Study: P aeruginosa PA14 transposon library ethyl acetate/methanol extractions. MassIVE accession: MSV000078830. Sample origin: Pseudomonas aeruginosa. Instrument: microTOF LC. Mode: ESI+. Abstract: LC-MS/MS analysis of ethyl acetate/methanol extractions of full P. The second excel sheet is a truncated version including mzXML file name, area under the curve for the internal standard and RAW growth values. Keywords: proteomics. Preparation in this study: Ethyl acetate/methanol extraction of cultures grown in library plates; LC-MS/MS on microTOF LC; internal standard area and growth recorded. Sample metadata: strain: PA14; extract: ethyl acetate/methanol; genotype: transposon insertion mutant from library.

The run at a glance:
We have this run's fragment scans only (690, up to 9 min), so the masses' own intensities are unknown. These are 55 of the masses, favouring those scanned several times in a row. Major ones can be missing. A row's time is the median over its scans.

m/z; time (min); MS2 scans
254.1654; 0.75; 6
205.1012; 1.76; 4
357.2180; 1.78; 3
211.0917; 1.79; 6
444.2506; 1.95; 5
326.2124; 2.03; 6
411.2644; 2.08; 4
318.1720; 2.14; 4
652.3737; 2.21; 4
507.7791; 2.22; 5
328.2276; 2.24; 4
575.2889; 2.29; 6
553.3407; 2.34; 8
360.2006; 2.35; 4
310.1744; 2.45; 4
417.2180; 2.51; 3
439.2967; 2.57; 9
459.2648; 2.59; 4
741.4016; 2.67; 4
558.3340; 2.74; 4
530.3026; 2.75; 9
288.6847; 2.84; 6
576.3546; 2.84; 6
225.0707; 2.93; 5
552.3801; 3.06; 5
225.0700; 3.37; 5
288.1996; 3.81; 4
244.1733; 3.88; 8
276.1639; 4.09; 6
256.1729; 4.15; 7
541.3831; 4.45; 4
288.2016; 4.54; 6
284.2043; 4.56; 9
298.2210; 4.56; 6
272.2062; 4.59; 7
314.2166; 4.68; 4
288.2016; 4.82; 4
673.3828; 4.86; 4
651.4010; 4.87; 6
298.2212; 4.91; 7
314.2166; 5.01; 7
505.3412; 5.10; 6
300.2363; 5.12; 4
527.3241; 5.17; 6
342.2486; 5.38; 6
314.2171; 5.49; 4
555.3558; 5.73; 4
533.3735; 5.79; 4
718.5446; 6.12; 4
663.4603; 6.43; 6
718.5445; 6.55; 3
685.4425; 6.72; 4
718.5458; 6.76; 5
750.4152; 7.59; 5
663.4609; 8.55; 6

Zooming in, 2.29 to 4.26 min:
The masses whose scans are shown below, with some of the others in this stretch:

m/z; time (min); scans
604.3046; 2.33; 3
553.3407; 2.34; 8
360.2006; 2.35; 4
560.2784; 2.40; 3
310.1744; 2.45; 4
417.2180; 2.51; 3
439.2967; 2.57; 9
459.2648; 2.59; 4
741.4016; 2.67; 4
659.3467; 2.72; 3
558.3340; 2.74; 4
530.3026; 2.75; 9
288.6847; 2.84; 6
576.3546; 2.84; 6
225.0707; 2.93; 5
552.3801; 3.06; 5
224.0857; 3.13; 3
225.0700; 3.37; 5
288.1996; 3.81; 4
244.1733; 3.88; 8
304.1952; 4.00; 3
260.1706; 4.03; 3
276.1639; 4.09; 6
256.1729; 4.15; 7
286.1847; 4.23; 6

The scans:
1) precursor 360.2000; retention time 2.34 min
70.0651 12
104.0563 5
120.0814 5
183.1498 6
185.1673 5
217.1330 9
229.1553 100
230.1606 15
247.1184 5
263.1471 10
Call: Ion formula probably C16H30N3O4S+. This scan alone may not settle the call. (p = 0.66).
Chance of each structure for C16H29N3O4S [M+H]+: Met-Pro-Ile, CCC(C)C(NC(=O)C1CCCN1C(=O)C(N)CCSC)C(=O)O, p=0.19; CSCCC(N)C(=O)N1CCC(C(=O)NC(C(=O)O)C(C)C)CC1, p=0.13; Met-Pro-Leu, CSCCC(N)C(=O)N1CCCC1C(=O)NC(CC(C)C)C(=O)O, p=0.06; not listed, p=0.62
Peak formulas, by exact mass: 229.1553 C11H21N2O3+ (loss of C5H9NOS); 217.1330 C13H17N2O+; 183.1498 C10H19N2O+ (loss of C6H11NO3S); 120.0814 C8H10N+; 70.0651 C4H8N+

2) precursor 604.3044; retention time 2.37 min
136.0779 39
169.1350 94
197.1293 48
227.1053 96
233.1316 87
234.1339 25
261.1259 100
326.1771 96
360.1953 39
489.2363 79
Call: Ion C29H42N5O9+, likely [M+H]+ of C29H41N5O9; structure open. This scan alone may not settle the call. (p = 0.77).
Chance of each structure for C29H41N5O9 [M+H]+: beta-casochemotide-1, CC(C)C(NC(=O)C1CCCN1C(=O)C(N)Cc1ccc(O)cc1)C(=O)NC(CCC(=O)O)C(=O)N1CCCC1C(=O)O, p=0.33; not listed, p=0.67
Peak formulas, by exact mass: 489.2363 C24H33N4O7+ (loss of C5H9NO2); 233.1316 C18H17+; 197.1293 C10H17N2O2+; 169.1350 C9H17N2O+

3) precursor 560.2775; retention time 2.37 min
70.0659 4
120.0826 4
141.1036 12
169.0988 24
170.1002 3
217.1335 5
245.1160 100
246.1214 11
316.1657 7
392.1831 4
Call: [M+H]+ of C27H37N5O8; probably CC(N)C(=O)N1CCCC1C(=O)NC(Cc1ccccc1)C(=O)N1CCCC1C(=O)NC(CCC(=O)O)C(=O)O or a near isomer. (p = 0.76).
Peak formulas, by exact mass: 217.1335 C13H17N2O+; 169.0988 C8H13N2O2+; 141.1036 C7H13N2O+

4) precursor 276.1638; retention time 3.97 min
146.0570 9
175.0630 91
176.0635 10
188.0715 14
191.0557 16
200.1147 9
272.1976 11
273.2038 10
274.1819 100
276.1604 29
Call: Ion C16H22NO3+, likely [M+H]+ of C16H21NO3; structure open. (p = 0.90).
Chance of each structure for C16H21NO3 [M+H]+: 2-heptyl-1,3-dihydroxyquinolin-4-one, CCCCCCCc1c(O)c(=O)c2ccccc2n1O, p=0.10; 3-hydroxy-2-(7-hydroxyheptyl)-1H-quinolin-4-one, OCCCCCCCc1nc2ccccc2c(O)c1O (in silico), p=0.09; O=c1cc(CCCCCCCO)[nH]c2c(O)cccc12 (in silico), p=0.03; not listed, p=0.78
Peak formulas, by exact mass: 276.1604 C16H22NO3+ precursor; 188.0715 C11H10NO2+ (loss of C5H12O)

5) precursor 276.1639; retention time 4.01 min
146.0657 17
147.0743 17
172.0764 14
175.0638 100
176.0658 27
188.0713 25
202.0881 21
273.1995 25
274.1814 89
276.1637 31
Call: Probably not a sample metabolite as such: calcium adduct ion, CaC15H26NO+. This scan alone may not settle the call. (p = 0.64)

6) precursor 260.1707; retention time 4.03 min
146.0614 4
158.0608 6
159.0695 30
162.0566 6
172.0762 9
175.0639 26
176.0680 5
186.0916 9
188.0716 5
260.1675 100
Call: Probably not a sample metabolite as such: calcium adduct ion, CaC15H26N+. (p = 0.70)

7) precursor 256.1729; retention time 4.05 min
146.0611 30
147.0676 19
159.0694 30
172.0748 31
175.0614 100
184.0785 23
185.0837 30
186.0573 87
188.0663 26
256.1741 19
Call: Ion formula probably C17H22NO+. This scan alone may not settle the call. Much of the strong signal is not assigned to this ion.

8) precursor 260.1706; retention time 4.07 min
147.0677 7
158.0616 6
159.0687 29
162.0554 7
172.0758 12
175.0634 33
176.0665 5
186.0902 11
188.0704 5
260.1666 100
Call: Probably not a sample metabolite as such: calcium adduct ion, CaC15H26N+. (p = 0.82)

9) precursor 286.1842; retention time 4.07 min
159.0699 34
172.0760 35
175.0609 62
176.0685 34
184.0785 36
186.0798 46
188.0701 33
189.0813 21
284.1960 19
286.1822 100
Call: Ion formula probably C18H24NO2+. This scan alone may not settle the call.

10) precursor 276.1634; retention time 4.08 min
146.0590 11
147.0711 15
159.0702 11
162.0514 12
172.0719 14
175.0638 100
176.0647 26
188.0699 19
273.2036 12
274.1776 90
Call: Ion formula probably C16H22NO3+. This scan alone may not settle the call.

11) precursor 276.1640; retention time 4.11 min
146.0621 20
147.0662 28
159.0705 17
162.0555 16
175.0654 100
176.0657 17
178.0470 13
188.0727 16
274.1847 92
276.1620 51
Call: Probably not a sample metabolite as such: calcium adduct ion, CaC15H26NO+. This scan alone may not settle the call. (p = 0.63)

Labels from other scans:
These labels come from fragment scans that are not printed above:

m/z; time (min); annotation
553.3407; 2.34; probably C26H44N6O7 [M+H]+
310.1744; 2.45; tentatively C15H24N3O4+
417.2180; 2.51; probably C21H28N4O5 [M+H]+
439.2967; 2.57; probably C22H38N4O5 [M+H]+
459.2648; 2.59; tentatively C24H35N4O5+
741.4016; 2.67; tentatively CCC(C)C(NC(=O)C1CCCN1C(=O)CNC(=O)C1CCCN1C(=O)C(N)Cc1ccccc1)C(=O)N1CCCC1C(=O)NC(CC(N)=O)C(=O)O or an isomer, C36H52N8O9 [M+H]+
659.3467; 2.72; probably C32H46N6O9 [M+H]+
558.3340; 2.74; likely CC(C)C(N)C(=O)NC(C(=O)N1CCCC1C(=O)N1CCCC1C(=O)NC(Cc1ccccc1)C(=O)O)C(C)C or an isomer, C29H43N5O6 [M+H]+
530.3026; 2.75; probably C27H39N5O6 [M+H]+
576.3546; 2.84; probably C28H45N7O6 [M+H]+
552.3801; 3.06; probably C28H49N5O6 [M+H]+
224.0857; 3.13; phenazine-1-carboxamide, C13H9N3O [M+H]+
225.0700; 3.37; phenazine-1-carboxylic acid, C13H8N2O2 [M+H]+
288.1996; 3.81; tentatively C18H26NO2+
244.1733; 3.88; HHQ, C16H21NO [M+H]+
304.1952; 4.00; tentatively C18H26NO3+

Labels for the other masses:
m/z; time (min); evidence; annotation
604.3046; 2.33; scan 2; probably C29H41N5O9 [M+H]+
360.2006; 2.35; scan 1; tentatively C16H30N3O4S+
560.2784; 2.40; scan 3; likely CC(N)C(=O)N1CCCC1C(=O)NC(Cc1ccccc1)C(=O)N1CCCC1C(=O)NC(CCC(=O)O)C(=O)O or an isomer, C27H37N5O8 [M+H]+
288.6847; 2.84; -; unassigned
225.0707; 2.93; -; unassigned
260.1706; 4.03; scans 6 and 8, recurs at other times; probably a calcium adduct ion (perhaps background, or a peak's tail)
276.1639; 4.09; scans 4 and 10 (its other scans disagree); probably C16H21NO3 [M+H]+
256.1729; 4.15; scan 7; tentatively C17H22NO+ (the spectrum may be mixed)
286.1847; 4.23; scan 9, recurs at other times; tentatively C18H24NO2+ (perhaps background, or a peak's tail)